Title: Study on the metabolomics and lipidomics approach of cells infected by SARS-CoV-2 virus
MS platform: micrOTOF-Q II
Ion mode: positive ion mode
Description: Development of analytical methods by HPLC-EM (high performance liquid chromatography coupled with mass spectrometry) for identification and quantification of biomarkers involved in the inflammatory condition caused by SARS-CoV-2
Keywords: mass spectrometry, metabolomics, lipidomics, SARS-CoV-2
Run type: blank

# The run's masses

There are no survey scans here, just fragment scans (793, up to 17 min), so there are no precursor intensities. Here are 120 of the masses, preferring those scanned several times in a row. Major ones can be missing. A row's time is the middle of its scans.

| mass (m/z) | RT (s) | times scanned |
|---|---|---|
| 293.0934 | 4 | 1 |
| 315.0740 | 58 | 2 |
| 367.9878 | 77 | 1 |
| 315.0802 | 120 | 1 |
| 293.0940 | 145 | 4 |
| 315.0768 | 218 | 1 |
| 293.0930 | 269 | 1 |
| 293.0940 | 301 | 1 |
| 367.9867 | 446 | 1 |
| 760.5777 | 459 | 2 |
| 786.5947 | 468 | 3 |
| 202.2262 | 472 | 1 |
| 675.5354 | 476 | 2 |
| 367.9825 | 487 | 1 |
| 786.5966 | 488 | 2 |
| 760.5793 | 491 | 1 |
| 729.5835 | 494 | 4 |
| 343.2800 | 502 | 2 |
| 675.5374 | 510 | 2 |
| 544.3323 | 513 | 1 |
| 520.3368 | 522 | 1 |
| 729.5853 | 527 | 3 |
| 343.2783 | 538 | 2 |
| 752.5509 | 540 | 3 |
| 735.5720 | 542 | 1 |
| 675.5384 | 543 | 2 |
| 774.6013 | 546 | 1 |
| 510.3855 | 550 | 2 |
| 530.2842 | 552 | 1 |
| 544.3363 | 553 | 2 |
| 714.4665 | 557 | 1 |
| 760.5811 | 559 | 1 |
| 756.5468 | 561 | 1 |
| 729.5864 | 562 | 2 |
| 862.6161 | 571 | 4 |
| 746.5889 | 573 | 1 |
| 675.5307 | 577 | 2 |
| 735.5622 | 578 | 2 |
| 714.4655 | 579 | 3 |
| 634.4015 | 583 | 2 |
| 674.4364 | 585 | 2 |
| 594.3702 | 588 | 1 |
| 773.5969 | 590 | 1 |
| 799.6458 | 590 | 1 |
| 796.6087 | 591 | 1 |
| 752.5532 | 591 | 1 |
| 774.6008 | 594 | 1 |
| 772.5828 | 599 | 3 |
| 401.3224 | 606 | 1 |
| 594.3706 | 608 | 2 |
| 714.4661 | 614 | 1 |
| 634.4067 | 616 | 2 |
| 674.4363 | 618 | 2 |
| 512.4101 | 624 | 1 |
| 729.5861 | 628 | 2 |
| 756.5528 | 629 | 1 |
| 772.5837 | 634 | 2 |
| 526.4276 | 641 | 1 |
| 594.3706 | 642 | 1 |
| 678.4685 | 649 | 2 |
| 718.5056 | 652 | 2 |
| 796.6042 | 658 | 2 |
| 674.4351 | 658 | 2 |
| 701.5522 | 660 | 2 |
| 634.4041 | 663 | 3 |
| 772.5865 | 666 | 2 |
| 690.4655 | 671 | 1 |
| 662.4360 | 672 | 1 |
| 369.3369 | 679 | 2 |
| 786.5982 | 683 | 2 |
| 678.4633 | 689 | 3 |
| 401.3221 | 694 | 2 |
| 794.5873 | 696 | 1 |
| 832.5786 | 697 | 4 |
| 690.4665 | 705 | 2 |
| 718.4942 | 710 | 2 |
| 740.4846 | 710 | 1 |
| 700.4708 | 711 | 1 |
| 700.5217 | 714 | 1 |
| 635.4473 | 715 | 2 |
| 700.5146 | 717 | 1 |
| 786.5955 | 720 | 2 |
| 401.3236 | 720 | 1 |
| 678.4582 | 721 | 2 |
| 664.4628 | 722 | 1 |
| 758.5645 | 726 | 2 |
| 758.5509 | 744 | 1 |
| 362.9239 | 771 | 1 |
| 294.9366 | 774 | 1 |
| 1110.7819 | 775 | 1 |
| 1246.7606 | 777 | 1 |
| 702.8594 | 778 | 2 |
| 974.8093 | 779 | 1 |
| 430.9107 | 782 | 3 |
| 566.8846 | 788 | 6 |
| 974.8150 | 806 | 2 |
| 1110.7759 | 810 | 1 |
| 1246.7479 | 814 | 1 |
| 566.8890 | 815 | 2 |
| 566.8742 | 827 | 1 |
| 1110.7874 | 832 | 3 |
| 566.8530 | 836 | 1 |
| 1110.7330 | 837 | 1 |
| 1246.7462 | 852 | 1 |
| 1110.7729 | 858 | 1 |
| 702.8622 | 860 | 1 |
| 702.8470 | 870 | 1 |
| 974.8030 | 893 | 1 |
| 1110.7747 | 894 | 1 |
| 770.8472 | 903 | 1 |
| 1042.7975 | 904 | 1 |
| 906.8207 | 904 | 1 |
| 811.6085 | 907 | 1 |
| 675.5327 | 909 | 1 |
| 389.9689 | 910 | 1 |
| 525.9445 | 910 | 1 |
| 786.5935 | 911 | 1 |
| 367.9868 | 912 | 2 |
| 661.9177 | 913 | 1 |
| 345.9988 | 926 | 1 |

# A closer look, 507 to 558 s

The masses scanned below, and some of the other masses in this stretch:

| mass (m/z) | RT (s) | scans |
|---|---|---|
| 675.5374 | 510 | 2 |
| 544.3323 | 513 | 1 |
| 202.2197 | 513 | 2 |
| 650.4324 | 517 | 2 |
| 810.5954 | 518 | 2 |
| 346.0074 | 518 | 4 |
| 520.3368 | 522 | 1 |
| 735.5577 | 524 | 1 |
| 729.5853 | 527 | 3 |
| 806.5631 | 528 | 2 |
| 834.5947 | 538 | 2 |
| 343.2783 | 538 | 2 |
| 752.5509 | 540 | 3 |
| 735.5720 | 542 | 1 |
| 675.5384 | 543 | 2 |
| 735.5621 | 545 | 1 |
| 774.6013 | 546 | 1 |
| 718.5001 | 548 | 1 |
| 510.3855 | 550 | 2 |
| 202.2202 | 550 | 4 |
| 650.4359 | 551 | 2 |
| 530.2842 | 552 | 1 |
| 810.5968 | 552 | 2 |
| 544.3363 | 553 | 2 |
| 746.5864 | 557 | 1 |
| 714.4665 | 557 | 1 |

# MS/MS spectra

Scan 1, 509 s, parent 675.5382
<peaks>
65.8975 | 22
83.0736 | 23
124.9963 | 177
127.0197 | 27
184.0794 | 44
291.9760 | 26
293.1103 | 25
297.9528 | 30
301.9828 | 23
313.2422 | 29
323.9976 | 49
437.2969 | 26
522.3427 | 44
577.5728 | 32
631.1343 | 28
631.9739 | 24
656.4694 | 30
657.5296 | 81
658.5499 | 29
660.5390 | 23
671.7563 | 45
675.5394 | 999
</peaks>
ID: Composition C37H76N2O6P+; not identified further.

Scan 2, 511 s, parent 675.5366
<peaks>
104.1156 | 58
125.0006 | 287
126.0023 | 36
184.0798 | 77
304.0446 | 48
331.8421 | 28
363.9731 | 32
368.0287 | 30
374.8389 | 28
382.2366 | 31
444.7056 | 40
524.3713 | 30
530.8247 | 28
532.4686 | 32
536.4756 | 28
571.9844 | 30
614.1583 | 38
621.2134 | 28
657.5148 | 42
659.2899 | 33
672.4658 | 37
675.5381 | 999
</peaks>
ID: Tentative composition C37H76N2O6P+.

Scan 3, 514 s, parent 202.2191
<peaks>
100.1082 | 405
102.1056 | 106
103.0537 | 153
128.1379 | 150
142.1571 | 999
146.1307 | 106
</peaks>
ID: No formula scored well. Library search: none.

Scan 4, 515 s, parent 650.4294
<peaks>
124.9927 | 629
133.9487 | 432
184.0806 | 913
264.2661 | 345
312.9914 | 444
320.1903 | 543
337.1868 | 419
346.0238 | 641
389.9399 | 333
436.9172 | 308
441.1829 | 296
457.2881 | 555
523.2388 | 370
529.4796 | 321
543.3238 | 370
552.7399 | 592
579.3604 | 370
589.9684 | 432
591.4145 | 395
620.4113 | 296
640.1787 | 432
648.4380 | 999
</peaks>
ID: Tentative composition C33H65NO9P+. A better scan would help confirm this.

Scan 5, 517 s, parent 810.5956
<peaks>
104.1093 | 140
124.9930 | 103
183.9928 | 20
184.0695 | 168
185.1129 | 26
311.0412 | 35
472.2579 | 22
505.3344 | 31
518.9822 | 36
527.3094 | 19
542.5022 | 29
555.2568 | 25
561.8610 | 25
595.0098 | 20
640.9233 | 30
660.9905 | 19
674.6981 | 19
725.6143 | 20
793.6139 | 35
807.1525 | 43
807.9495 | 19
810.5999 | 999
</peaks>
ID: Composition C46H85NO8P+; not identified further.

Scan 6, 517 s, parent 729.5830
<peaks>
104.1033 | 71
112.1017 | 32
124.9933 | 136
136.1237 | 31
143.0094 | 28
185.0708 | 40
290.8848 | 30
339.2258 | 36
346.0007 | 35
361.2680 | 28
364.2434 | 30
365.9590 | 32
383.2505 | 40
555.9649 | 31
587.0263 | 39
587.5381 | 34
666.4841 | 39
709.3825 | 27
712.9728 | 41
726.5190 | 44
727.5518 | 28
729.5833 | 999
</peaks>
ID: Tentative composition C41H82N2O6P+. A better scan would help confirm this.

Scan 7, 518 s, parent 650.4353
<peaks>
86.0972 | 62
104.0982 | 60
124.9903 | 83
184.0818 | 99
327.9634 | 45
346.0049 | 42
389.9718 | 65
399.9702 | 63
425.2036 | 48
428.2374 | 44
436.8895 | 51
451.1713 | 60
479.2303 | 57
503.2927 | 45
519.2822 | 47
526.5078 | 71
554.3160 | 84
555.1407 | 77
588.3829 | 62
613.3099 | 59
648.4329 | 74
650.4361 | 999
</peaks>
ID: Tentative composition C33H65NO9P+. A better scan would help confirm this.

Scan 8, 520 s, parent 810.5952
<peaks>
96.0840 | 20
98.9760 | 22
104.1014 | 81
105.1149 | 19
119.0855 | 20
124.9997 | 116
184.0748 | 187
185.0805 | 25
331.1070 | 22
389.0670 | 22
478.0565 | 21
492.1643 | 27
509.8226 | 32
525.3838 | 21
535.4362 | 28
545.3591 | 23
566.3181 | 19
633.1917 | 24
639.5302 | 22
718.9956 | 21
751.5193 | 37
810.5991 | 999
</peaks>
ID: Ion C46H85NO8P+, likely [M+H]+ of C46H84NO8P; structure open. Class: Glycerophospholipids.
Assigned peaks: 810.5991 C46H85NO8P+ (precursor); 751.5193 C43H76O8P+ loss of C3H9N; 545.3591 C29H54O7P+; 331.1070 C18H20O4P+; 184.0748 C12H10NO+; 119.0855 C9H11+

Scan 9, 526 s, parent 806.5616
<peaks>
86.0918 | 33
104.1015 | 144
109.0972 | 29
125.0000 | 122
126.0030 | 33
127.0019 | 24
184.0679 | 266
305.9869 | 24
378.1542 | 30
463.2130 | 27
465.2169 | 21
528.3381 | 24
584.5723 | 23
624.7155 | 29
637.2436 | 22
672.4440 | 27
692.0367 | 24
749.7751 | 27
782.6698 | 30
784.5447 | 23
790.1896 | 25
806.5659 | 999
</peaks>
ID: Composition C46H81NO8P+; not identified further.

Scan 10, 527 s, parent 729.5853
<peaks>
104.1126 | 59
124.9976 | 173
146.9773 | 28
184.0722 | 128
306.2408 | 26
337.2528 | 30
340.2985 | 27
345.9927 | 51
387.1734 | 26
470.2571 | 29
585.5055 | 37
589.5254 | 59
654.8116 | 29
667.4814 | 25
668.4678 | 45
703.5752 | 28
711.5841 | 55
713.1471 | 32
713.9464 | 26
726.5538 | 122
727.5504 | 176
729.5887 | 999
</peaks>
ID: Tentative composition C41H82N2O6P+.

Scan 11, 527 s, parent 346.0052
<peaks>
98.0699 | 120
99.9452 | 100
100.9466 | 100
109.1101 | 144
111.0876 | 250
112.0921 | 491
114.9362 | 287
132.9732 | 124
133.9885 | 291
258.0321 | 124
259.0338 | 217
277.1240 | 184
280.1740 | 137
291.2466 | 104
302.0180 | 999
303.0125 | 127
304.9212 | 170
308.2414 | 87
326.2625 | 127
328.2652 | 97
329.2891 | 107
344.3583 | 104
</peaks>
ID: Mass differences fit CO2 to 302.0180. Fragments with one fitting formula: 98.0699 C4H8N3+. No formula scored well. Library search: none.

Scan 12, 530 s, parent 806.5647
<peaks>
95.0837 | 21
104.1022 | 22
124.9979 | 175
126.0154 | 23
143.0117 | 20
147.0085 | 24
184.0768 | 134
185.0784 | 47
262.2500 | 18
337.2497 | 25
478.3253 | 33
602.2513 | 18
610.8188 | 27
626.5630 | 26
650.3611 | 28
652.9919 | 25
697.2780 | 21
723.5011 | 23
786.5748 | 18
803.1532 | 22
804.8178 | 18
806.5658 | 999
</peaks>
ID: Tentative composition C46H81NO8P+. A better scan would help confirm this.

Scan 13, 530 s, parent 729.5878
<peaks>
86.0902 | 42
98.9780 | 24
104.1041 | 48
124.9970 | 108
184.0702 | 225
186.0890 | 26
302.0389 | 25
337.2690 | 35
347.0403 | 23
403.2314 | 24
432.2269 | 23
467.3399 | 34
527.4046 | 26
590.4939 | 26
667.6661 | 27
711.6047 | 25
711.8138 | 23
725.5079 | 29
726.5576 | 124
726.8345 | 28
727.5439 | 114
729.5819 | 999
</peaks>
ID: Tentative composition C41H82N2O6P+. A better scan would help confirm this.

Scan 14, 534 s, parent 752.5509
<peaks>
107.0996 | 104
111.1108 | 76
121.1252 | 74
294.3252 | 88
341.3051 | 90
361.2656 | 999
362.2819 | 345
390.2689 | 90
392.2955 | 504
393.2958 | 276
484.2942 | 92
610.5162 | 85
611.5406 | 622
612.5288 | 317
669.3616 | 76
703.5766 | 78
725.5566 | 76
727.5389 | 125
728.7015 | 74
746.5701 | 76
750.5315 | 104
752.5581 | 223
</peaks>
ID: Composition C43H79NO7P+; not identified further.

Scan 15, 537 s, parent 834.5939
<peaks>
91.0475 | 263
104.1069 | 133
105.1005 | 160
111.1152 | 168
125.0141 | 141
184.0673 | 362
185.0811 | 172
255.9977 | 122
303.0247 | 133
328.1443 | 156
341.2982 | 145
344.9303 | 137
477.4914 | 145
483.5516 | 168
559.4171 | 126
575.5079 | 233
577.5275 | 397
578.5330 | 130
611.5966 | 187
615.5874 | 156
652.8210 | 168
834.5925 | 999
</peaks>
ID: Tentative composition C48H85NO8P+.

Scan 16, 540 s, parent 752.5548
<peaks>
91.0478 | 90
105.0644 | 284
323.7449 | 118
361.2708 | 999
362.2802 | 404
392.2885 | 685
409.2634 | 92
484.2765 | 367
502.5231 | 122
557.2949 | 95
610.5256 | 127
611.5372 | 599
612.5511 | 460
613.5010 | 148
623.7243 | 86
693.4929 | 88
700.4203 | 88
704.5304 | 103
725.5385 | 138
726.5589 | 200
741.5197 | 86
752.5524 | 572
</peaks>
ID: Tentative composition C43H79NO7P+. Class: Glycerophospholipids.
Assigned peaks: 752.5524 C43H79NO7P+ (precursor); 704.5304 C42H75NO5P+ loss of CH4O2; 611.5372 C41H71O3+ loss of C2H8NO4P; 610.5256 C37H73NO3P+ loss of C6H6O4; 484.2765 C25H43NO6P+; 392.2885 C20H43NO4P+; 361.2708 C23H37O3+

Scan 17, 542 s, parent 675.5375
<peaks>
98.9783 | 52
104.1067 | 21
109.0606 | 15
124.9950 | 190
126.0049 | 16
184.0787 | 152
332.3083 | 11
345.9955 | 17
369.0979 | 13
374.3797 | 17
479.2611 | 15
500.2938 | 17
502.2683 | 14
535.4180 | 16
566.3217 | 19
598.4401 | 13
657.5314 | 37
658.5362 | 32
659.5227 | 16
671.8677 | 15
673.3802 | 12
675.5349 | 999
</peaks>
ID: Composition C37H76N2O6P+; not identified further.

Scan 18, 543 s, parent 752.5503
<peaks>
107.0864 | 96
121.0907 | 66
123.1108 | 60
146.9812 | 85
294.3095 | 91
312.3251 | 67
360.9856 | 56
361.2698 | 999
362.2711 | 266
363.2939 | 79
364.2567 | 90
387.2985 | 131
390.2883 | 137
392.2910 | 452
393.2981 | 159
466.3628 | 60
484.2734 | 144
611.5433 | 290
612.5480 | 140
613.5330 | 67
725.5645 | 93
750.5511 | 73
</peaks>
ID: Composition C43H79NO7P+; not identified further. Class: Glycerophospholipids.
Assigned peaks: 466.3628 C24H53NO5P+; 393.2981 C24H41O4+; 387.2985 C22H44O3P+; 364.2567 C18H39NO4P+; 361.2698 C23H37O3+; 312.3251 C20H42NO+

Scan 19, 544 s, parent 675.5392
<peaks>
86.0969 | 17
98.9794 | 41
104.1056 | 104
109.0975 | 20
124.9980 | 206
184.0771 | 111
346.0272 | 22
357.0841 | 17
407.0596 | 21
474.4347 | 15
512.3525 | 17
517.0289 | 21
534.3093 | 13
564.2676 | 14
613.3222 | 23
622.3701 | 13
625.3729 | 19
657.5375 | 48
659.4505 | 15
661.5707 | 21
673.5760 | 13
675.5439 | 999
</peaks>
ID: Probably SM 32:1;O2, C37H75N2O6P, as [M+H]+.
Assigned peaks: 675.5439 C37H76N2O6P+ (precursor); 104.1056 C5H14NO+; 86.0969 C5H12N+

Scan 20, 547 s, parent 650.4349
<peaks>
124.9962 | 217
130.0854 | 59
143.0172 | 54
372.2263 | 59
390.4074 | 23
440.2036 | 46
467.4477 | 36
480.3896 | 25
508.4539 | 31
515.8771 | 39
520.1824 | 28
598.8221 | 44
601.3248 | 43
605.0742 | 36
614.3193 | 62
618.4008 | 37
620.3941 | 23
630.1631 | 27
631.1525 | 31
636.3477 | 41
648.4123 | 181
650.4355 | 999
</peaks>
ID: Tentative composition C33H65NO9P+.

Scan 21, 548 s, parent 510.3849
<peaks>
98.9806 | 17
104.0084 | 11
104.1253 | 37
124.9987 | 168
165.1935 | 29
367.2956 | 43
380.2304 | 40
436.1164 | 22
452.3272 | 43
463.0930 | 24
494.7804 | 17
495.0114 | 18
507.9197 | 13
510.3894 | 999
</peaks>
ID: Tentative composition C26H57NO6P+. A better scan would help confirm this.
Assigned peaks: 510.3894 C26H57NO6P+ (precursor); 367.2956 C19H44O4P+ loss of C7H13NO2

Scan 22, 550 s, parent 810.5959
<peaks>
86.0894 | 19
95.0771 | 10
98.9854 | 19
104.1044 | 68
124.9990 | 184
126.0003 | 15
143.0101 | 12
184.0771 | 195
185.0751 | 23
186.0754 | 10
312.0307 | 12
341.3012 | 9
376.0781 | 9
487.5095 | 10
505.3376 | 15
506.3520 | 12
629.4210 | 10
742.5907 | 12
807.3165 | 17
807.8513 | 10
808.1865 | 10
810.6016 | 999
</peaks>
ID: Composition C46H85NO8P+; not identified further. A better scan would help confirm this.

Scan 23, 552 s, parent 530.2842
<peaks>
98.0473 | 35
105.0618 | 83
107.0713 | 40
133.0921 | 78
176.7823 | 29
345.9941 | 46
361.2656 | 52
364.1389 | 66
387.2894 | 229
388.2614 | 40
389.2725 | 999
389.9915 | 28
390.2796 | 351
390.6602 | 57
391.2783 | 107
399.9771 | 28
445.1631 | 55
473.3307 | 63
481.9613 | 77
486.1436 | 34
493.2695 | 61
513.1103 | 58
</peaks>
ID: Tentative composition C26H45NO8P+.

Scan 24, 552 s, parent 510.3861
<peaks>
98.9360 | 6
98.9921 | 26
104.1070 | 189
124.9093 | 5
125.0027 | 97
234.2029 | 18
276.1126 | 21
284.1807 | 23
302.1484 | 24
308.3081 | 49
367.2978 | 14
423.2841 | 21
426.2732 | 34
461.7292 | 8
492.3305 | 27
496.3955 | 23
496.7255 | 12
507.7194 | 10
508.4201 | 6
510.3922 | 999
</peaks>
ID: Ion C26H57NO6P+, likely [M+H]+ of C26H56NO6P; structure open. Class: Glycerophospholipids.
Assigned peaks: 510.3922 C26H57NO6P+ (precursor); 423.2841 C21H44O6P+ loss of C5H13N; 104.1070 C5H14NO+

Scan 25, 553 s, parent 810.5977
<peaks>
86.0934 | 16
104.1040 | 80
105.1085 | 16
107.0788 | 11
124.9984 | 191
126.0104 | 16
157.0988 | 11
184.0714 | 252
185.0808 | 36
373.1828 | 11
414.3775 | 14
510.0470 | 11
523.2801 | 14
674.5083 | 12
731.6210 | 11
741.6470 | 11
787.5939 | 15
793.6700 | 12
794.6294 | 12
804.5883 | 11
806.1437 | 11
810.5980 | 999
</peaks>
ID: PC 38:4, C46H84NO8P, [M+H]+; phosphatidylcholine by its class-specific fragments. Only the total of carbons and double bonds is known.
Assigned peaks: 810.5980 C46H85NO8P+ (precursor); 185.0808 C9H13O4+; 184.0714 C5H15NO4P+

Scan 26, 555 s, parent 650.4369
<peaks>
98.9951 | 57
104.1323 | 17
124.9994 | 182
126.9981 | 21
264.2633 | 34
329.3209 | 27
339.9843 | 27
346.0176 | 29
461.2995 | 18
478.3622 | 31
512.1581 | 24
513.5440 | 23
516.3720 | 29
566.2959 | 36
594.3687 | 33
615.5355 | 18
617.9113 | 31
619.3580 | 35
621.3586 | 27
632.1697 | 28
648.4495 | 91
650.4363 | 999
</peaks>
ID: Tentative composition C33H65NO9P+. A better scan would help confirm this.

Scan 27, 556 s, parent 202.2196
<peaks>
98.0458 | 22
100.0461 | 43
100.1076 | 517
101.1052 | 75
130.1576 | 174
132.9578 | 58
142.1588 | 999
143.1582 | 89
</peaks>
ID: No formula scored well. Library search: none.

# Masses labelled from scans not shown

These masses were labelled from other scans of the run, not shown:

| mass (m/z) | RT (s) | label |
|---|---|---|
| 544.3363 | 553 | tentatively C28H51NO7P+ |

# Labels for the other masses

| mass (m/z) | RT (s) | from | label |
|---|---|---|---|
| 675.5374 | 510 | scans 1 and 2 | probably C37H76N2O6P+ |
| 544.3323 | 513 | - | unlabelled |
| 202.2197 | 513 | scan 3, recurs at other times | unlabelled (perhaps background, or a peak's tail) |
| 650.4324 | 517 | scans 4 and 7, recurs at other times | tentatively C33H65NO9P+ (perhaps background, or a peak's tail) |
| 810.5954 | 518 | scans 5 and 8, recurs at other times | probably C46H84NO8P [M+H]+ (perhaps background, or a peak's tail) |
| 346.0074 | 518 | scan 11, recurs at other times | unlabelled (perhaps background, or a peak's tail) |
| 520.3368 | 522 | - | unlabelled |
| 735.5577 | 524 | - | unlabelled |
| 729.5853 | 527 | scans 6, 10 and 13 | tentatively C41H82N2O6P+ |
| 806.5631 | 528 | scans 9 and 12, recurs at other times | probably C46H81NO8P+ (perhaps background, or a peak's tail) |
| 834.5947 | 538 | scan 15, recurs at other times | tentatively C48H85NO8P+ (perhaps background, or a peak's tail) |
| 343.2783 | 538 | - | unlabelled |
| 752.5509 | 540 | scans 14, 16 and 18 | probably C43H79NO7P+ |
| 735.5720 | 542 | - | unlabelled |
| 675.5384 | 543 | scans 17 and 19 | likely SM 32:1;O2, C37H75N2O6P [M+H]+ |
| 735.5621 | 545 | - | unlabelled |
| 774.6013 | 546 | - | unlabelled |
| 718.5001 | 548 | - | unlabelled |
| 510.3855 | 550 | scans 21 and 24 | probably C26H56NO6P [M+H]+ |
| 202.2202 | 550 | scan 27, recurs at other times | unlabelled (perhaps background, or a peak's tail) |
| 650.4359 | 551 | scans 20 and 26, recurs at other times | tentatively C33H65NO9P+ (perhaps background, or a peak's tail) |
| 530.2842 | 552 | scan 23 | tentatively C26H45NO8P+ |
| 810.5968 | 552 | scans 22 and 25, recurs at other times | PC 38:4, C46H84NO8P [M+H]+ (perhaps background, or a peak's tail) |
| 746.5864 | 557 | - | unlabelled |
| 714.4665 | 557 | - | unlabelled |